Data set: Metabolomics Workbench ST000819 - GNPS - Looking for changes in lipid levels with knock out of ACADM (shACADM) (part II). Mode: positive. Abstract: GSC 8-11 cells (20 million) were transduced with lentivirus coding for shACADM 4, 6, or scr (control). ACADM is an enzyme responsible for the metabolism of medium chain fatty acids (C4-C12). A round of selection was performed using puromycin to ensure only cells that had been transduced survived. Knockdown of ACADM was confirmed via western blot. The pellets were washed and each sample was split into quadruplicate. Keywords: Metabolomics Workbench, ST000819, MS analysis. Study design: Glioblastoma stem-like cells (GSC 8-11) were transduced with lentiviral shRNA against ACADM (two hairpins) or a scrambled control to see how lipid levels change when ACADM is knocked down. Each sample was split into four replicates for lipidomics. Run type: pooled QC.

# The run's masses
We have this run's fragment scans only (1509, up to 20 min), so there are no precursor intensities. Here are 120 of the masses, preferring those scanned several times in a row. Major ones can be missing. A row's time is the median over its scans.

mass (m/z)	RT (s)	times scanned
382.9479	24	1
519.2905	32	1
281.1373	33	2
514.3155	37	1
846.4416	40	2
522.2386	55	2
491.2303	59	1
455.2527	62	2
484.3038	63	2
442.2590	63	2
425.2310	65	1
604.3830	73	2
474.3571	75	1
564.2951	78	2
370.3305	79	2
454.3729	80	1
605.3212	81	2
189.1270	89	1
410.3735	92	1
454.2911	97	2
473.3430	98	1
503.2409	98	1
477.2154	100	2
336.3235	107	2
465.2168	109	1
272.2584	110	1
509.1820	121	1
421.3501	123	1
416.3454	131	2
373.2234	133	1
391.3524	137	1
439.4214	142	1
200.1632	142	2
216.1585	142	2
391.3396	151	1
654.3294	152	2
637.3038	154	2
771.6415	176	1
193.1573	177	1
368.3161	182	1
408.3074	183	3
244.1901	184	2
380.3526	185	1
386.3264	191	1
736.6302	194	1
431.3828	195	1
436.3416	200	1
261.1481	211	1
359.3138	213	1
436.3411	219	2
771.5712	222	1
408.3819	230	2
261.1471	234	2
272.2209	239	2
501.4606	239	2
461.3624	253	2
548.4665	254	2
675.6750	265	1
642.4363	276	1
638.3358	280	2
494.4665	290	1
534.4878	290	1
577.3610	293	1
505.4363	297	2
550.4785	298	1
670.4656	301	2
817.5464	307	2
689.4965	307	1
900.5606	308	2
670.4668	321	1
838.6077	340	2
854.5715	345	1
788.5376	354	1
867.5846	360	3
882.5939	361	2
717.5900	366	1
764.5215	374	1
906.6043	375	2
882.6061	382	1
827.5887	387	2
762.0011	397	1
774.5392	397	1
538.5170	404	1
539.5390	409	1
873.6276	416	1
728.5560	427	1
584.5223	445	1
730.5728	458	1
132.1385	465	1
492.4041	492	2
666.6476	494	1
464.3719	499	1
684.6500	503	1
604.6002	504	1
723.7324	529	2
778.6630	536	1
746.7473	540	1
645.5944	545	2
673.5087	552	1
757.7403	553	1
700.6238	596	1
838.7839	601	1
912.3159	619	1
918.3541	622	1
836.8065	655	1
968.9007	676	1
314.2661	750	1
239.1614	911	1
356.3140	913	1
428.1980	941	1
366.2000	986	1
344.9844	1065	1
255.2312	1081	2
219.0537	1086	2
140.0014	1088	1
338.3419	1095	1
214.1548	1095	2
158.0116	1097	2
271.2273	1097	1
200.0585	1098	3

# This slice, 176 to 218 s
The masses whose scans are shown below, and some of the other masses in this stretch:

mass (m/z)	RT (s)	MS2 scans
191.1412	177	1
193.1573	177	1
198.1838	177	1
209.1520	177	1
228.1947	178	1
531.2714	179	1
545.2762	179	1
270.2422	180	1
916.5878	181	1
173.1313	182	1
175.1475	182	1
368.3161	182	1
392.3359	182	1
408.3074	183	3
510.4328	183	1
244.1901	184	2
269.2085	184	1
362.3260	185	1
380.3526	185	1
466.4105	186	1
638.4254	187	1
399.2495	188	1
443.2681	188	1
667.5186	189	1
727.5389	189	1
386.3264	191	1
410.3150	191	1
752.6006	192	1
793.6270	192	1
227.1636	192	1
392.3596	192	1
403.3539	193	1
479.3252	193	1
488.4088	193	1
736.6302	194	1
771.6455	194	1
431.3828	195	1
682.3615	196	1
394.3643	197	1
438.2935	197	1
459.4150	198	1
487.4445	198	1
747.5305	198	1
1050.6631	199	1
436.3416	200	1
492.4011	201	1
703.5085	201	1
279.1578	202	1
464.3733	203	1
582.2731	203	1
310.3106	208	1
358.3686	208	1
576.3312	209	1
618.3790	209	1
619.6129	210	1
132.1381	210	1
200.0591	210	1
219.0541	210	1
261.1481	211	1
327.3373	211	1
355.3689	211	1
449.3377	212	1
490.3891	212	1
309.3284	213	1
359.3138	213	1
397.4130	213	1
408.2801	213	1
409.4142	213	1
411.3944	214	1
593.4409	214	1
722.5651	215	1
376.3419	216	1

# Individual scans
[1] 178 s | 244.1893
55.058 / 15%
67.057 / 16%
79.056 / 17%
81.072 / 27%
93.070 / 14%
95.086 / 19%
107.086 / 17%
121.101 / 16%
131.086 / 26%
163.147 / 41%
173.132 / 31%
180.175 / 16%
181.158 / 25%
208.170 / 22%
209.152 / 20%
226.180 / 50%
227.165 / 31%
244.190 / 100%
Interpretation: Level 3: related to the [M+H]+ ion of Brassylic acid, O=C(O)CCCCCCCCCCCC(=O)O, with +HN -O (-0.9840 Da). (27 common, 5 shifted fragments) That gives C13H25NO3 ([M+H]+). The formula is firmer than the structure.
Assigned peaks:
- m/z 244.190 precursor
- m/z 227.165 C13H23O3+ (loss of NH3)
- m/z 226.180 C13H24NO2+ (loss of H2O)
- m/z 209.152 C13H21O2+ (loss of H2O + NH3)
- m/z 208.170 C13H22NO+ (loss of 2 H2O)
- m/z 181.158 C12H21O+ (loss of CH5NO2)
- m/z 180.175 C12H22N+ (loss of CH2O2 + H2O)
- m/z 173.132 C13H17+
- m/z 163.147 C12H19+
- m/z 131.086 C10H11+
- m/z 121.101 C9H13+
- m/z 107.086 C8H11+
- m/z 95.086 C7H11+
- m/z 93.070 C7H9+

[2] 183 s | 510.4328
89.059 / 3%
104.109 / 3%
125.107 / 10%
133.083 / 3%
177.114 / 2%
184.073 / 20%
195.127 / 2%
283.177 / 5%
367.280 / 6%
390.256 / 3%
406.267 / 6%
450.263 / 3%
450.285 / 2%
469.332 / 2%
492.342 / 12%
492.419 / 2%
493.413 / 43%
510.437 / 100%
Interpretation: By mass alone: 125.107 C7H13N2+, 89.059 C4H9O2+.

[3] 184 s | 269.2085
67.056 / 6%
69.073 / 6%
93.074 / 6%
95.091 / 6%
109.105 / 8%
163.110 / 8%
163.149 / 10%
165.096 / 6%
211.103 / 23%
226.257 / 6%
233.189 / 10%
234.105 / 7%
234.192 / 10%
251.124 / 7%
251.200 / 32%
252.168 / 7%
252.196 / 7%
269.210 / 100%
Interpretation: Neutral losses: 2 H2O to 233.189.

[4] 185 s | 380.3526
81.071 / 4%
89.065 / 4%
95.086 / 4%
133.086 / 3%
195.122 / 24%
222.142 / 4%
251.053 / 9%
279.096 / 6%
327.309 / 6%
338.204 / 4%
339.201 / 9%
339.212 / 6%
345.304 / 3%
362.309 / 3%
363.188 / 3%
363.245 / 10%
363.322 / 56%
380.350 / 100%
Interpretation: Tentative composition C24H46NO2+.

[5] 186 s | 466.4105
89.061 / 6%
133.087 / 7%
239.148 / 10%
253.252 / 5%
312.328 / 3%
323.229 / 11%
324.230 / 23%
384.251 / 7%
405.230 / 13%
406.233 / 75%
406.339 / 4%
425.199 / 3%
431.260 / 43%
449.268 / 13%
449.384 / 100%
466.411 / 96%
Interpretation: Tentatively CCCCCCCCCCCCCCCOCCOCCOCCOCCOCCO or a related isomer (C25H52O6, [M+NH4]+).

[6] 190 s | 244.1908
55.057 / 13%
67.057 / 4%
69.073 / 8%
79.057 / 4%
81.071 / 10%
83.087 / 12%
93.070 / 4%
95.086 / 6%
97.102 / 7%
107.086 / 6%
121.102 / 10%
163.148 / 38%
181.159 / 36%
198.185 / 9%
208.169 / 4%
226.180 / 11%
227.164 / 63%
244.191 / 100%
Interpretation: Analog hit: Brassylic acid | O=C(O)CCCCCCCCCCCC(=O)O | [M+H]+ | delta -0.9840 | +HN -O. (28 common, 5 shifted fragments) Likely C13H25NO3, observed as [M+H]+. Treat the relationship as a lead only.
Assigned peaks:
- m/z 244.191 precursor
- m/z 227.164 C13H23O3+ (loss of NH3)
- m/z 226.180 C13H24NO2+ (loss of H2O)
- m/z 208.169 C13H22NO+ (loss of 2 H2O)
- m/z 198.185 C12H24NO+ (loss of CH2O2)
- m/z 181.159 C12H21O+ (loss of CH5NO2)
- m/z 163.148 C12H19+
- m/z 121.102 C9H13+
- m/z 107.086 C8H11+
- m/z 97.102 C7H13+
- m/z 95.086 C7H11+
- m/z 93.070 C7H9+

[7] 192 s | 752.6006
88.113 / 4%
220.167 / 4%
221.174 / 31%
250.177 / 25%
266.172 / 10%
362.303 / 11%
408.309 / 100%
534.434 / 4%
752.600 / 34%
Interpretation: Formula candidates: C44H82NO8+, score 0.54; C42H83NNaO8+, score 0.19. If right, neutral C44H81NO8, [M+H]+. If C44H82NO8+: assigned ions: 408.309 C24H42NO4+, 362.303 C23H40NO2+, 221.174 C11H25O4+, 88.113 C5H14N+.

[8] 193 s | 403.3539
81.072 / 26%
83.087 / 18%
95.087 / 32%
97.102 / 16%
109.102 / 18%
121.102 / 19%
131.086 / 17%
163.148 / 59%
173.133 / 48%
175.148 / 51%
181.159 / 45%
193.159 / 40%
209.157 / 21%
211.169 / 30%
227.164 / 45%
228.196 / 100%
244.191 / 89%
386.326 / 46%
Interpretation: Neutral losses: NH3 to 386.326. Formula candidates: C22H47N2O4+, score 0.79. If C22H47N2O4+: assigned product ions: 386.326 C22H44NO4+, 244.191 C13H26NO3+, 228.196 C13H26NO2+, 211.169 C13H23O2+, 193.159 C13H21O+, 181.159 C12H21O+, 175.148 C13H19+, 173.133 C13H17+, 163.148 C12H19+, 131.086 C10H11+, 121.102 C9H13+, 109.102 C8H13+, 97.102 C7H13+.

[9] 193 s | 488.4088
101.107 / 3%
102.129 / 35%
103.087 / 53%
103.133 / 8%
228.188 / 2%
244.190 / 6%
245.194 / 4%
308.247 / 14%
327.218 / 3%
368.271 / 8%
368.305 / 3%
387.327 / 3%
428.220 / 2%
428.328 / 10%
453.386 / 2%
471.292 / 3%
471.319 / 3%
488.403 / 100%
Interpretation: By mass alone: 103.087 C4H11N2O+, 102.129 C6H16N+.

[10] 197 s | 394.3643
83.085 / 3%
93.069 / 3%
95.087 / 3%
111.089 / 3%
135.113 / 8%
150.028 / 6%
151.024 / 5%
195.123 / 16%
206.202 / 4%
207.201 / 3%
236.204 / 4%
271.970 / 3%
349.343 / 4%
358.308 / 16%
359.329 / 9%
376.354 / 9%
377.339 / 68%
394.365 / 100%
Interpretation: Neutral losses: NH3 to 377.339, H2O to 376.354, H2O + NH3 to 359.329. Formula candidates: C25H48NO2+, score 0.70. If right, neutral C25H47NO2, [M+H]+. If C25H48NO2+: assigned product ions: 377.339 C25H45O2+, 376.354 C25H46NO+, 359.329 C25H43O+, 349.343 C24H45O+, 83.085 C6H11+.

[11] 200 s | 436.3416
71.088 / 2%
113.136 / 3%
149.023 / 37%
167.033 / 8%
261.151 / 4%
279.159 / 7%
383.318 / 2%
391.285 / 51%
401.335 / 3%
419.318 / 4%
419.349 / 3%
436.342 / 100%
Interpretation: Ion C26H46NO4+, likely [M+NH4]+ of C26H42O4; structure open. Class: Benzene and substituted derivatives.
Assigned peaks:
- m/z 436.342 precursor
- m/z 419.318 C26H43O4+ (loss of NH3)
- m/z 391.285 C24H39O4+ (loss of C2H7N)
- m/z 279.159 C16H23O4+
- m/z 167.033 C8H7O4+
- m/z 149.023 C8H5O3+

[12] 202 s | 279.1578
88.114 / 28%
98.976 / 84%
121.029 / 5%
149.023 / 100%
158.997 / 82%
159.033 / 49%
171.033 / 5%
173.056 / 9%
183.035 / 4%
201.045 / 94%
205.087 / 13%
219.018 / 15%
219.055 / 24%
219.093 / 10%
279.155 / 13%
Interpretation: Tentative composition C16H23O4+. May be an in-source fragment. Some main peaks are unassigned, so the spectrum may be mixed.

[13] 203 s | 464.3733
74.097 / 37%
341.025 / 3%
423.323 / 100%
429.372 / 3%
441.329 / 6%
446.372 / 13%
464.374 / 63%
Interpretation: Reads as siloxane background ion. This scan alone may not settle the call.

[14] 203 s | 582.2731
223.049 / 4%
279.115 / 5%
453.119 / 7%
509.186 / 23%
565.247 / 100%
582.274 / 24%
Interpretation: Tentative composition C29H46NO7P2+.
Assigned peaks:
- m/z 582.274 precursor
- m/z 565.247 C29H43O7P2+ (loss of NH3)
- m/z 509.186 C25H35O7P2+ (loss of C4H11N)
- m/z 453.119 C21H27O7P2+
- m/z 223.049 C4H17O6P2+

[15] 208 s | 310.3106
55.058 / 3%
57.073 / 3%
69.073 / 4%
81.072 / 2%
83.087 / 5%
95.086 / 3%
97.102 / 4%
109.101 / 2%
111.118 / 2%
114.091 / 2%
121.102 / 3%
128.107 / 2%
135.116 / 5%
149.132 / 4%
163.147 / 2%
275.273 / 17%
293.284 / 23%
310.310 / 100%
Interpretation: The ion is C20H40NO+. Class: Fatty Acyls.
Assigned peaks:
- m/z 310.310 precursor
- m/z 293.284 C20H37O+ (loss of NH3)
- m/z 275.273 C20H35+ (loss of H2O + NH3)
- m/z 163.147 C12H19+
- m/z 149.132 C11H17+
- m/z 135.116 C10H15+
- m/z 128.107 C7H14NO+
- m/z 121.102 C9H13+
- m/z 114.091 C6H12NO+
- m/z 111.118 C8H15+
- m/z 109.101 C8H13+
- m/z 97.102 C7H13+
- m/z 95.086 C7H11+
- m/z 83.087 C6H11+

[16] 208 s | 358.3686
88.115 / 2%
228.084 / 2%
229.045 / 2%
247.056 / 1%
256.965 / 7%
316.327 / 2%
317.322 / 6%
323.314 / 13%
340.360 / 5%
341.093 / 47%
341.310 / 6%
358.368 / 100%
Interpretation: Tentative composition C22H48NO2+. This scan alone may not settle the call.

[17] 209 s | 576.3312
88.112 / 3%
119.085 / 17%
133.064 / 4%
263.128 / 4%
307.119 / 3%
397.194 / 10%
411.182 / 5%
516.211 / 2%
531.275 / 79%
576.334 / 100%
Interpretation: Neutral losses: C2H7N to 531.275. By mass alone: 119.085 C9H11+.

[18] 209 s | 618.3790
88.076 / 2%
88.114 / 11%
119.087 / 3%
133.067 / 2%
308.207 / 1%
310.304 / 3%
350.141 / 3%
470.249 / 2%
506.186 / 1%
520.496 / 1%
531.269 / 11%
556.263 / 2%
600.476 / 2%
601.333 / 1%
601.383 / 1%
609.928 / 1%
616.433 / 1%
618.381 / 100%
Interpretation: By mass alone: 119.087 C9H11+, 88.076 C4H10NO+.

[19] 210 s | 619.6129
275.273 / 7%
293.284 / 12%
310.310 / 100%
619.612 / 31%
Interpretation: The ion is C40H79N2O2+.
Assigned peaks:
- m/z 619.612 precursor
- m/z 310.310 C20H40NO+
- m/z 293.284 C20H37O+
- m/z 275.273 C20H35+

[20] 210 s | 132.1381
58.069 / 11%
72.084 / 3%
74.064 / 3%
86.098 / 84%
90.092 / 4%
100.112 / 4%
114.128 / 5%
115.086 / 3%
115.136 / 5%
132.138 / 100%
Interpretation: The ion is C7H18NO+. This scan alone may not settle the call.

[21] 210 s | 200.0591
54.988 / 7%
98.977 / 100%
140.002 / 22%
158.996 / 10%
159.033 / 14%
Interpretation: Likely calcium adduct ion: CaC7H14NO3+.

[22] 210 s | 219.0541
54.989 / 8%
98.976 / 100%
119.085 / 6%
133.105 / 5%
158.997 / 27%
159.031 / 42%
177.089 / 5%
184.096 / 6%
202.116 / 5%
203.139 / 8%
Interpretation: Reads as metal adduct ion.

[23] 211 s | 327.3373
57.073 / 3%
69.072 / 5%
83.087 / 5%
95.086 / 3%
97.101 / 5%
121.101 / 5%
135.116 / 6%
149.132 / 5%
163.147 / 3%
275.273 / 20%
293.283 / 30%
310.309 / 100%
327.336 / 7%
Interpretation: Ion C20H43N2O+, likely [M+H]+ of C20H42N2O; structure open.
Assigned peaks:
- m/z 327.336 precursor
- m/z 310.309 C20H40NO+ (loss of NH3)
- m/z 149.132 C11H17+
- m/z 135.116 C10H15+
- m/z 121.101 C9H13+
- m/z 97.101 C7H13+

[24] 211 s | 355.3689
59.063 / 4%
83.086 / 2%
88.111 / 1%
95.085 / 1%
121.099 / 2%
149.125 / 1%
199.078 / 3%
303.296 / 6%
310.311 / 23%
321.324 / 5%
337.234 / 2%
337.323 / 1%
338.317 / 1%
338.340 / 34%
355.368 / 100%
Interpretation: The ion is C22H47N2O+.
Assigned peaks:
- m/z 355.368 precursor
- m/z 338.340 C22H44NO+ (loss of NH3)
- m/z 321.324 C21H41N2+
- m/z 310.311 C20H40NO+ (loss of C2H7N)
- m/z 83.086 C6H11+

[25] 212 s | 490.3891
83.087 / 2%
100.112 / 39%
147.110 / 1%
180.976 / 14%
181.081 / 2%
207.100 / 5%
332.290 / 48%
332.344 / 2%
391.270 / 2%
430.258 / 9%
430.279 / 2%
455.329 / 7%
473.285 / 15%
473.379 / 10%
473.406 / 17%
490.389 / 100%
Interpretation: Tentative composition C30H52NO4+. Class: Steroids and steroid derivatives. This scan alone may not settle the call.
Assigned peaks:
- m/z 490.389 precursor
- m/z 207.100 C12H15O3+
- m/z 100.112 C6H14N+
Chance of each structure for C30H51NO4 [M+H]+:
- CC(CCC(=O)NC1CCCCC1)C1CCC2C3C(O)CC4CC(O)CCC4(C)C3CC(O)C12C 0.07
- CCCCCCNC(=O)CCC(C)C1CCC2C3C(O)CC4CC(O)CCC4(C)C3CC(=O)C12C (in silico) 0.03
- CC(CCC(=O)NC1CCCCC1)C1CCC2C3C(O)C(O)C4CC(O)CCC4(C)C3CCC12C (in silico) 0.03
- none of these 0.87

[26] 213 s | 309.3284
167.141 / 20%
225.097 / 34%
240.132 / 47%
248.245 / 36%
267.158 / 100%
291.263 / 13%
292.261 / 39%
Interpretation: Tentative composition C20H41N2+. This ion alone may not settle the call.

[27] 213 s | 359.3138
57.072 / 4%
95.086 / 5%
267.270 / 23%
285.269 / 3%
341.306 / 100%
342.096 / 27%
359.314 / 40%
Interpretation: Tentatively the lipid MG 18:0 (C21H42O4, [M+H]+). This scan alone may not settle the call.
Assigned peaks:
- m/z 359.314 precursor
- m/z 341.306 C21H41O3+ (loss of H2O)
- m/z 95.086 C7H11+

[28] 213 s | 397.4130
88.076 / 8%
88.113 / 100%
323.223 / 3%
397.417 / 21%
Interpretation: Tentative composition C25H53N2O+. Class: Fatty Acyls.
Assigned peaks:
- m/z 397.417 precursor
- m/z 88.113 C5H14N+
- m/z 88.076 C4H10NO+

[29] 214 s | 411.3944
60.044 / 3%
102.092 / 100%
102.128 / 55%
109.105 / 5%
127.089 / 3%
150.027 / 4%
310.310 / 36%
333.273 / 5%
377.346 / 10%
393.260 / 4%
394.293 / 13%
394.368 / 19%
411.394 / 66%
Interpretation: Tentative composition C25H51N2O2+.
Assigned peaks:
- m/z 411.394 precursor
- m/z 394.368 C25H48NO2+ (loss of NH3)
- m/z 310.310 C20H40NO+
- m/z 102.128 C6H16N+
- m/z 102.092 C5H12NO+

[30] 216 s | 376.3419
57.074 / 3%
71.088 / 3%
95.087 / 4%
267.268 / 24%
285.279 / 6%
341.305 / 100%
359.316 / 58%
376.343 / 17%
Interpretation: Elutes with scan 27, and the two masses fit one molecule, C21H42O4, as [M+H]+ there and [M+NH4]+ here. The ion is then C21H46NO4+.
Assigned peaks:
- m/z 376.343 precursor
- m/z 359.316 C21H43O4+ (loss of NH3)
- m/z 341.305 C21H41O3+ (loss of H2O + NH3)
- m/z 285.279 C18H37O2+ (loss of C3H9NO2)
- m/z 267.268 C18H35O+

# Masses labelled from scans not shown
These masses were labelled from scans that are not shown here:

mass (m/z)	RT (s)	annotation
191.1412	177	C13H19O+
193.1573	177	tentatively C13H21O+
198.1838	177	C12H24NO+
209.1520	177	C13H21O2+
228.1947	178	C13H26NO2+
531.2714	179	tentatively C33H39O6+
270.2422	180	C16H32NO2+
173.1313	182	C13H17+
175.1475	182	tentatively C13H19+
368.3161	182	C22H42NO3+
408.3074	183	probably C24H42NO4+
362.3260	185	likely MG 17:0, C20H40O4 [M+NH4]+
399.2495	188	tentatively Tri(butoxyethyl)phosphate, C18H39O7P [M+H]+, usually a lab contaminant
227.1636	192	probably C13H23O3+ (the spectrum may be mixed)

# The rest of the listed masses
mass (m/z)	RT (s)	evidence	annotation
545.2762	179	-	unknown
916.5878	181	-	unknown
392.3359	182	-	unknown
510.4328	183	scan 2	unknown
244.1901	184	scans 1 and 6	probably C13H25NO3 [M+H]+
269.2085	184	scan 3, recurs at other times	unknown (perhaps background, or a peak's tail)
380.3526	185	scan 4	tentatively C24H46NO2+
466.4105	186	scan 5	tentatively CCCCCCCCCCCCCCCOCCOCCOCCOCCOCCO or an isomer, C25H52O6 [M+NH4]+, usually a lab contaminant
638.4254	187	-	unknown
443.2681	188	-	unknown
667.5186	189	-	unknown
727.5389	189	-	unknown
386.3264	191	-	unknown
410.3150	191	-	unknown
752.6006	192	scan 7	unknown
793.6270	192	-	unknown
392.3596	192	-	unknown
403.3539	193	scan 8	unknown
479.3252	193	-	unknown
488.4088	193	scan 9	unknown
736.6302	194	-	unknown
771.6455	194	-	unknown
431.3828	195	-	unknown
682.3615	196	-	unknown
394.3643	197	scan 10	unknown
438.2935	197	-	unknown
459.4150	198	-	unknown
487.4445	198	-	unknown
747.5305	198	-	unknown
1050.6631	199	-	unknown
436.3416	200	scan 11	probably C26H42O4 [M+NH4]+
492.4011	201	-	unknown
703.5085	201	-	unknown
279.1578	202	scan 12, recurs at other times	tentatively C16H23O4+ (the spectrum may be mixed) (perhaps background, or a peak's tail)
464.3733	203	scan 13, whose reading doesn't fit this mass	unknown
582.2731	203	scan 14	tentatively C29H46NO7P2+
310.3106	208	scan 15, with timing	probably [M+H-NH3]+ of the molecule that gives 327.3373 (C20H42N2O)
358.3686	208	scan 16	tentatively C22H48NO2+
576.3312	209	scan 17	unknown
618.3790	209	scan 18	unknown
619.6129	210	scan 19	C40H79N2O2+
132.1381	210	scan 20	probably C7H18NO+
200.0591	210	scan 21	probably a calcium adduct ion
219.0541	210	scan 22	probably a metal adduct ion
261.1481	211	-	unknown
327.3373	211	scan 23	probably C20H42N2O [M+H]+
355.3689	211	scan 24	C22H47N2O+
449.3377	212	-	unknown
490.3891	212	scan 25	tentatively C30H52NO4+
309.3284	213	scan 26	tentatively C20H41N2+
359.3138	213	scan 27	tentatively MG 18:0, C21H42O4 [M+H]+
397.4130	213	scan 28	tentatively C25H53N2O+
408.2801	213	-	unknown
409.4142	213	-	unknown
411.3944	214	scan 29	tentatively C25H51N2O2+
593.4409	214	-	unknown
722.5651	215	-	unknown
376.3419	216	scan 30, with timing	probably [M+NH4]+ of the molecule that gives 359.3138 (tentatively MG 18:0)

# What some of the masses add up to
- At 211 s, 2 masses probably come from one molecule, C20H42N2O: 327.3373 [M+H]+ and 310.3106 [M+H-NH3]+.
- At 213 s, 2 masses probably come from one molecule, tentatively MG 18:0 (C21H42O4): 359.3138 [M+H]+ and 376.3419 [M+NH4]+.